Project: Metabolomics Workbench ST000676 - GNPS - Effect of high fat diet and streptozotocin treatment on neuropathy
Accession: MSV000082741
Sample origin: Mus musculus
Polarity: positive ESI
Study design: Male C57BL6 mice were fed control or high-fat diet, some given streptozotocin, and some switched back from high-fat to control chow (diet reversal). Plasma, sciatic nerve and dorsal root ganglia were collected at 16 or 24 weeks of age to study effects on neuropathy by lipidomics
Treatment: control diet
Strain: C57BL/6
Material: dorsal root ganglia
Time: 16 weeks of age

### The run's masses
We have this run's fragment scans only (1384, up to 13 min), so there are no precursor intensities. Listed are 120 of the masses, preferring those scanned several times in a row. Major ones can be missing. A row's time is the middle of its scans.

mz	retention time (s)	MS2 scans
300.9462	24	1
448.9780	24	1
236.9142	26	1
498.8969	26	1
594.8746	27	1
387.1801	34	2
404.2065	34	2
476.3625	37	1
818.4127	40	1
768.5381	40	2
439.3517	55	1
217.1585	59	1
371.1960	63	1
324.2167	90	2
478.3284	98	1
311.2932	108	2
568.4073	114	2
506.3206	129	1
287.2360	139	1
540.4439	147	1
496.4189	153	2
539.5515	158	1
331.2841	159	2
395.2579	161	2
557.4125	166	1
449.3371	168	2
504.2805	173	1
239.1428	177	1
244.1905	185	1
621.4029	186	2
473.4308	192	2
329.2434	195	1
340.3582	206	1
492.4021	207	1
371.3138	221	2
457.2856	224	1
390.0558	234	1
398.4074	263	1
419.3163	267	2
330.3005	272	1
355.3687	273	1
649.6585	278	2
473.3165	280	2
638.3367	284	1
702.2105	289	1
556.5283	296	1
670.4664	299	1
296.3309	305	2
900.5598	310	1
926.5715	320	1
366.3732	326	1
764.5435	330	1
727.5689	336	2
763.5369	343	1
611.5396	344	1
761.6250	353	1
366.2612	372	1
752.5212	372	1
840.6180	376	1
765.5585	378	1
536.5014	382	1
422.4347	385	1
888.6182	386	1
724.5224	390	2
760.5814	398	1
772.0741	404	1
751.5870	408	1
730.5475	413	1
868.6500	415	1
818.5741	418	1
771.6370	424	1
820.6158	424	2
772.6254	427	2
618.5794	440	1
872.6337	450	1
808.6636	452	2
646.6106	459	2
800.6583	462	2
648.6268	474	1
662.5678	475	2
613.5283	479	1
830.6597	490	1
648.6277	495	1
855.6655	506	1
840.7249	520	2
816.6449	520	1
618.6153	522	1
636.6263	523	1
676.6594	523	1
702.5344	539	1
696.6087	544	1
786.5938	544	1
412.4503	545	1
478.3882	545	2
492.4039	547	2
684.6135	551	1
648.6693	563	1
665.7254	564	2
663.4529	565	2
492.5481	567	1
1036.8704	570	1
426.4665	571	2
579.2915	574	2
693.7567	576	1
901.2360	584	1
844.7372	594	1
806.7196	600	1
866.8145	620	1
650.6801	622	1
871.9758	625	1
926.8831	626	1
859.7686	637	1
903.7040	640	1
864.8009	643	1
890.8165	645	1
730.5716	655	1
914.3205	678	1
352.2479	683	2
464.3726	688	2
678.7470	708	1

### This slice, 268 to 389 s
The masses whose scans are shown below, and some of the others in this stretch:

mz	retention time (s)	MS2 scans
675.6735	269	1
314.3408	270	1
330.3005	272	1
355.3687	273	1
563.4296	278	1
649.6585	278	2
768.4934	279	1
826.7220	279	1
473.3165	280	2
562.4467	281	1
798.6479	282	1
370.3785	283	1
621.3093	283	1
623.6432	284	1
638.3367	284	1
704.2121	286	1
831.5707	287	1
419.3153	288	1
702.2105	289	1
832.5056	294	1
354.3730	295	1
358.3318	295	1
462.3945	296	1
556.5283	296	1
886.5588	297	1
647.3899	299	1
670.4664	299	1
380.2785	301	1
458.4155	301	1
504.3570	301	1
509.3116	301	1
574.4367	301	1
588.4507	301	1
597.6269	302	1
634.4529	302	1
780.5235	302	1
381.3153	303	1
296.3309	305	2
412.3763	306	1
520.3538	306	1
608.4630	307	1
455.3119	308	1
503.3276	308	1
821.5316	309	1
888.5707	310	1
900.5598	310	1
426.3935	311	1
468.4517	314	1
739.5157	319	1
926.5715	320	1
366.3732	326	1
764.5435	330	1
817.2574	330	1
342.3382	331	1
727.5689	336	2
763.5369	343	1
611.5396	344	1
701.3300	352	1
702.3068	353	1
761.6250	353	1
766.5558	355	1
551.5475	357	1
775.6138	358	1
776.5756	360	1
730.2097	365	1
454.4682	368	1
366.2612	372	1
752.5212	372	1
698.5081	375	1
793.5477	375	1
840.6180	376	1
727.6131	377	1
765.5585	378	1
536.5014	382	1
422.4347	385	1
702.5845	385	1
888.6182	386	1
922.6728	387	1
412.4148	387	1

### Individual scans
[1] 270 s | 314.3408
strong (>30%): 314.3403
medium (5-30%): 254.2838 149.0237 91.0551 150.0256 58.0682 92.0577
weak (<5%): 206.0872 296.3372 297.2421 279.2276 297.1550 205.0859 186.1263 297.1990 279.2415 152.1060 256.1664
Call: Ion formula probably C20H44NO+.

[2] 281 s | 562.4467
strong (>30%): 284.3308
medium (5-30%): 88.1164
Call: Formula candidates: C34H60NO5+ 0.21.

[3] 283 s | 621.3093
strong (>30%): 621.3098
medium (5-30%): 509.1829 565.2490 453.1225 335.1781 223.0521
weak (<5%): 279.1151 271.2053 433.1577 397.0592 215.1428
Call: Ion C33H51O7P2+, likely [M+H]+ of C33H50O7P2; structure open. (p = 0.94). Likely class: Benzene and substituted derivatives.
Annotated peaks:
- 621.3098 C33H51O7P2+ precursor
- 565.2490 C29H43O7P2+ (loss of C4H8)
- 509.1829 C25H35O7P2+
- 453.1225 C21H27O7P2+
- 397.0592 C17H19O7P2+
- 271.2053 C19H27O+
- 223.0521 C11H12O3P+
- 215.1428 C15H19O+

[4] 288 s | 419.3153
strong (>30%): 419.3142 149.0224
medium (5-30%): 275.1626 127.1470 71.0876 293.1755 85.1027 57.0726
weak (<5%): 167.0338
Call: The ion is C26H43O4+. (p = 0.99). Likely class: Benzene and substituted derivatives.
Annotated peaks:
- 419.3142 C26H43O4+ precursor
- 293.1755 C17H25O4+
- 275.1626 C17H23O3+
- 167.0338 C8H7O4+
- 149.0224 C8H5O3+
- 127.1470 C9H19+

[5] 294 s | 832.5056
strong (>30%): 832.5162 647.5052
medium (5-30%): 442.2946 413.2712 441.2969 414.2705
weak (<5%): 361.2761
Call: [M+H]+ of PS 40:8, C46H74NO10P (rule-based lipid annotation). Only the total of carbons and double bonds is known.

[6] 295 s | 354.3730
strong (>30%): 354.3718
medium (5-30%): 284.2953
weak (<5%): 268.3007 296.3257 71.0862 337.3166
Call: Ion C23H48NO+, likely [M+H]+ of C23H47NO; structure open. (p = 0.95).
Annotated peaks:
- 354.3718 C23H48NO+ precursor
- 284.2953 C18H38NO+ (loss of C5H10)
- 268.3007 C18H38N+ (loss of C5H10O)
- 71.0862 C5H11+
Ranked candidates for C23H47NO [M+H]+:
- CCCCCCCCCCCCCCCCCC(=O)NCC(C)CC (in silico): 0.07
- amylamine-C18:0, CCCCCCCCCCCCCCCCCC(=O)NCCCCC: 0.05
- N-(3-methylbutyl)octadecanamide, CCCCCCCCCCCCCCCCCC(=O)NCCC(C)C: 0.03
- not listed: 0.85

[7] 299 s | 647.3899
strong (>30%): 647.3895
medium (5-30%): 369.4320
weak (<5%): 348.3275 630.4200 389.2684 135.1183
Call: Ion formula probably C37H57N2NaO4P+. Another ion of the same compound would help confirm this.

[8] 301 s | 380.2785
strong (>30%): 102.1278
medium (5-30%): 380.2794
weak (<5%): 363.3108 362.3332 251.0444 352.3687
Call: Fragments with one fitting formula: 102.1278 C6H16N+. Formula candidates: C22H38NO4+ 0.38.

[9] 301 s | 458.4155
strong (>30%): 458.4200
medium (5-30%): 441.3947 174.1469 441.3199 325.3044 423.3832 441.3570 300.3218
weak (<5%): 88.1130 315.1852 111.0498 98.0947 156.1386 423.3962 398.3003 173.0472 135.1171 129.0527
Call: Ion formula probably C27H56NO4+. A better scan would help confirm this.

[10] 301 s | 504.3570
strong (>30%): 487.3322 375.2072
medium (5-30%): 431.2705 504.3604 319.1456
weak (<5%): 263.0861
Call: Losses from the precursor: NH3 to 487.3322. Formula candidates: C32H46N3O2+ 0.72. Under C32H46N3O2+: fragments: 487.3322 C32H43N2O2+, 431.2705 C28H35N2O2+, 375.2072 C24H27N2O2+, 319.1456 C20H19N2O2+, 263.0861 C21H11+.

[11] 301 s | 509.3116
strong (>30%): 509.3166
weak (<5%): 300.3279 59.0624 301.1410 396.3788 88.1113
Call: The ion is C30H47NaO3P+. Another ion of the same compound would help confirm this.

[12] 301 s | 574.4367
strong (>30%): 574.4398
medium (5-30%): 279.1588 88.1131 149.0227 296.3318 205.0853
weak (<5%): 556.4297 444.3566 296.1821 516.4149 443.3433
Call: Losses from the precursor: H2O to 556.4297. Fragments with one fitting formula: 88.1131 C5H14N+.

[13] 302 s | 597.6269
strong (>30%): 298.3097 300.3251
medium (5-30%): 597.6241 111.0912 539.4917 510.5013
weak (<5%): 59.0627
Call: Fragments with one fitting formula: 111.0912 C6H11N2+. Formula candidates: C38H81N2O2+ 0.35.

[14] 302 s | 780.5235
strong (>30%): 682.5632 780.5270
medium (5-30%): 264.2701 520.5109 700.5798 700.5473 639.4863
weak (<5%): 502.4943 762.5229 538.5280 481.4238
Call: Ion C40H78NO11S+, likely [M+H]+ of C40H77NO11S; structure open. (p = 0.96). Likely class: Sphingolipids.
Annotated peaks:
- 780.5270 C40H78NO11S+ precursor
- 682.5632 C40H76NO7+ (loss of H2O4S)
- 520.5109 C34H66NO2+
- 502.4943 C34H64NO+
- 264.2701 C18H34N+

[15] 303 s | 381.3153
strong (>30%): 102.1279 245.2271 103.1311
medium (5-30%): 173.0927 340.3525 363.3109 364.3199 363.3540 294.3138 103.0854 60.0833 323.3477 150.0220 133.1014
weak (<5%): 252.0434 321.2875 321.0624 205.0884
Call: Fragments with one fitting formula: 133.1014 C10H13+, 103.0854 C4H11N2O+, 102.1279 C6H16N+.

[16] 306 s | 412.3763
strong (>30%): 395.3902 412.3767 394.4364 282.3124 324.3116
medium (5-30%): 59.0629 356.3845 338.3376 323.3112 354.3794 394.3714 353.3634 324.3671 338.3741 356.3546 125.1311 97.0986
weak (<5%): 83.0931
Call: Ion formula probably C25H50NO3+. A better scan would help confirm this.

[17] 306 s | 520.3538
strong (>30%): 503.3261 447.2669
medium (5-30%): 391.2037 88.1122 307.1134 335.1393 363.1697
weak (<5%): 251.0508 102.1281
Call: Ion C30H51NO4P+, likely [M+NH4]+ of C30H47O4P; structure open. (p = 0.86).
Annotated peaks:
- 503.3261 C30H48O4P+ (loss of NH3)
- 447.2669 C26H40O4P+ (loss of C4H11N)
- 391.2037 C22H32O4P+
- 363.1697 C20H28O4P+
- 335.1393 C18H24O4P+
Ranked candidates for C30H47O4P [M+NH4]+:
- bis(2,4-ditert-butylphenyl) ethyl phosphate, CCOP(=O)(Oc1ccc(C(C)(C)C)cc1C(C)(C)C)Oc1ccc(C(C)(C)C)cc1C(C)(C)C: 0.46
- bis(4-nonylphenyl) hydrogen phosphate, CCCCCCCCCc1ccc(OP(=O)(O)Oc2ccc(CCCCCCCCC)cc2)cc1: 0.04
- not listed: 0.50

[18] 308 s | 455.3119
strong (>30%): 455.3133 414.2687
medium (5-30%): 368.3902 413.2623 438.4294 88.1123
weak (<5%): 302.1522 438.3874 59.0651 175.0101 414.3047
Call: The ion is C27H44NaO4+. Another ion of the same compound would help confirm this.

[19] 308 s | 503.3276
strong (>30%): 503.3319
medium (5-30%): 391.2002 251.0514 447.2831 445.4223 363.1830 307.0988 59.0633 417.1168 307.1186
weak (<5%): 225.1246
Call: Appears at about the same time as scan 17, and together they fit one molecule, C30H47O4P, as [M+NH4]+ there and [M+H]+ here. So this ion is probably C30H48O4P+.

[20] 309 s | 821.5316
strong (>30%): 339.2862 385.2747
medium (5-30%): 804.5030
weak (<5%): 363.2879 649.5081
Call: Ion formula probably C46H78O10P+.

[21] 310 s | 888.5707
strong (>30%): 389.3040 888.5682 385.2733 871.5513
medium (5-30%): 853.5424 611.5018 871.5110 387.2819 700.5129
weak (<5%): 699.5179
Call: Ion formula probably C50H83NO10P+.
Annotated peaks:
- 888.5682 C50H83NO10P+ precursor
- 871.5513 C50H80O10P+ (loss of NH3)
- 853.5424 C50H78O9P+ (loss of H2O + NH3)
- 389.3040 C25H41O3+

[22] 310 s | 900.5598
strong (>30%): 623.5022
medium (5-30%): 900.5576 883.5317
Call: Ion C47H83NO13P+, likely [M+NH4]+ of C47H79O13P; structure open. (p = 0.90). Likely class: Glycerophospholipids.
Annotated peaks:
- 900.5576 C47H83NO13P+ precursor
- 883.5317 C47H80O13P+ (loss of NH3)

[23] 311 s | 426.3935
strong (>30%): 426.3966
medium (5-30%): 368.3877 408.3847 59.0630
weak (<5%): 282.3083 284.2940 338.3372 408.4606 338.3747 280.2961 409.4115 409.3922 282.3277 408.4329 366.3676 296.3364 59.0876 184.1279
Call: The ion is C26H52NO3+. A better scan would help confirm this. (p = 0.96).
Annotated peaks:
- 426.3966 C26H52NO3+ precursor
- 408.3847 C26H50NO2+ (loss of H2O)
- 368.3877 C24H50NO+ (loss of C2H2O2)
- 284.2940 C18H38NO+

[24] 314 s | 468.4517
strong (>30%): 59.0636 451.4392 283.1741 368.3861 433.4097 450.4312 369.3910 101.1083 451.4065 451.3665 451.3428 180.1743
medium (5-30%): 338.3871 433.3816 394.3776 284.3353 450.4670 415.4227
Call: Fragments with one fitting formula: 101.1083 C5H13N2+.

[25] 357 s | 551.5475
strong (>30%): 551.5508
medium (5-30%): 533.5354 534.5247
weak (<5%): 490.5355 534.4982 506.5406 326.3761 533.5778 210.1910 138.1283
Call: Losses from the precursor: NH3 to 534.5247, H2O to 533.5354.

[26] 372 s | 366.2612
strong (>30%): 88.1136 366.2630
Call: Ion formula probably C21H36NO4+. A better scan would help confirm this.

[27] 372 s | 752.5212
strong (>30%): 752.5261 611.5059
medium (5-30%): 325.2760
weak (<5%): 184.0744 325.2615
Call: The ion is C42H75NO8P+. (p = 1.00). Likely class: Glycerophospholipids.
Annotated peaks:
- 752.5261 C42H75NO8P+ precursor
- 611.5059 C40H67O4+

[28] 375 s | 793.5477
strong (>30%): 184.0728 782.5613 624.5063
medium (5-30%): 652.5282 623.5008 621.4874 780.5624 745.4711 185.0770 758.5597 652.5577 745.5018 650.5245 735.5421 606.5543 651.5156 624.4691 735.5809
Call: Ion formula probably C44H78N2O8P+.

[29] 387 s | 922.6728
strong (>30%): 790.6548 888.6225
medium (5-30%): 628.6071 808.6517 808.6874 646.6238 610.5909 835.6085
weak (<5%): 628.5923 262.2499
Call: Ion formula probably C48H96N3O11S+. Another ion of the same compound would help confirm this. (p = 0.76).
Annotated peaks:
- 835.6085 C44H87N2O10S+ (loss of C4H9NO)
- 808.6874 C45H94NO10+
- 808.6517 C44H90NO11+
- 628.6071 C39H82NO2S+

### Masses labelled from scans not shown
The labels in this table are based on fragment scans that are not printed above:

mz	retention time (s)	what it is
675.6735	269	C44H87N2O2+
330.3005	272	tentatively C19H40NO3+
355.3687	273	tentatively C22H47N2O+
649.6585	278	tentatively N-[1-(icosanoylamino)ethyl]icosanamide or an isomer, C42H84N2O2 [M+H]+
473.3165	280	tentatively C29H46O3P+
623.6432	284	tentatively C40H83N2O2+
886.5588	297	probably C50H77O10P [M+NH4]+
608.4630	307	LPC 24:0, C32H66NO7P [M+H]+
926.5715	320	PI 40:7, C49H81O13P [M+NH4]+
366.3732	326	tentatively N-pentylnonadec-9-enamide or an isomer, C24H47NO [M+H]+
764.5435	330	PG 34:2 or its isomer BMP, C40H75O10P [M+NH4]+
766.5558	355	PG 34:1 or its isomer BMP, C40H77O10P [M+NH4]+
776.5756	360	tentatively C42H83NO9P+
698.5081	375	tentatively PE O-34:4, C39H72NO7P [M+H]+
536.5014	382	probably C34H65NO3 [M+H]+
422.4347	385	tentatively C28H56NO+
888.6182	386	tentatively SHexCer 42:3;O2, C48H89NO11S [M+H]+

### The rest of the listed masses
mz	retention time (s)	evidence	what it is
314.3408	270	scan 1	tentatively C20H44NO+
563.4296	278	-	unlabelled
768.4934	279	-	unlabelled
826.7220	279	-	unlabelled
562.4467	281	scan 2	unlabelled
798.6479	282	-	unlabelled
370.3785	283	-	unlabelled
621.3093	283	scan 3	probably C33H50O7P2 [M+H]+
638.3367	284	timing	probably [M+NH4]+ of the molecule that gives 621.3093 (C33H50O7P2)
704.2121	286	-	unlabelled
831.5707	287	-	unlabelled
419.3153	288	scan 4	C26H43O4+
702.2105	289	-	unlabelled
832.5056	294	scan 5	PS 40:8, C46H74NO10P [M+H]+
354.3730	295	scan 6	probably C23H47NO [M+H]+
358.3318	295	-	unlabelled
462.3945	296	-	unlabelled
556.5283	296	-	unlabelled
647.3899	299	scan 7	tentatively C37H57N2NaO4P+
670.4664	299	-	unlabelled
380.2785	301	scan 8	unlabelled
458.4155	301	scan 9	tentatively C27H56NO4+
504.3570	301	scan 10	unlabelled
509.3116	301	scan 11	probably C30H47NaO3P+
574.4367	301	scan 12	unlabelled
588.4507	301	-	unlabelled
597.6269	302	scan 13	unlabelled
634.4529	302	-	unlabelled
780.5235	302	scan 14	probably C40H77NO11S [M+H]+
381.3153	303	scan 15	unlabelled
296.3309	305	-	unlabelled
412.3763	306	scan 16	tentatively C25H50NO3+
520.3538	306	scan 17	probably C30H47O4P [M+NH4]+
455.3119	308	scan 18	probably C27H44NaO4+
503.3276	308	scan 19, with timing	probably [M+H]+ of the molecule that gives 520.3538 (C30H47O4P)
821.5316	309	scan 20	tentatively C46H78O10P+
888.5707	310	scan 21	tentatively C50H83NO10P+
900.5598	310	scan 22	probably C47H79O13P [M+NH4]+
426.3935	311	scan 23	probably C26H52NO3+
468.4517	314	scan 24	unlabelled
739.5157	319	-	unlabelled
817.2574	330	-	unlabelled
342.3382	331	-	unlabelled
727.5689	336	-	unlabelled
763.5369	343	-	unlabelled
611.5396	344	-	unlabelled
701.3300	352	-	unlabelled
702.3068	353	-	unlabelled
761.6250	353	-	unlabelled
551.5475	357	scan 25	unlabelled
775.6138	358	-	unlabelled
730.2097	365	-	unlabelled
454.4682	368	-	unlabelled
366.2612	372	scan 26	tentatively C21H36NO4+
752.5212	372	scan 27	C42H75NO8P+
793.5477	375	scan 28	tentatively C44H78N2O8P+
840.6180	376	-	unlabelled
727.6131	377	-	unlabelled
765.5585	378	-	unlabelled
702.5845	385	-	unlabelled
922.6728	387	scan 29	tentatively C48H96N3O11S+
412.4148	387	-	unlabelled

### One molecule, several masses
- At 283 s, 2 masses probably come from one molecule, C33H50O7P2: 621.3093 [M+H]+ and 638.3367 [M+NH4]+.
- At 306 s, 2 masses probably come from one molecule, C30H47O4P: 520.3538 [M+NH4]+ and 503.3276 [M+H]+.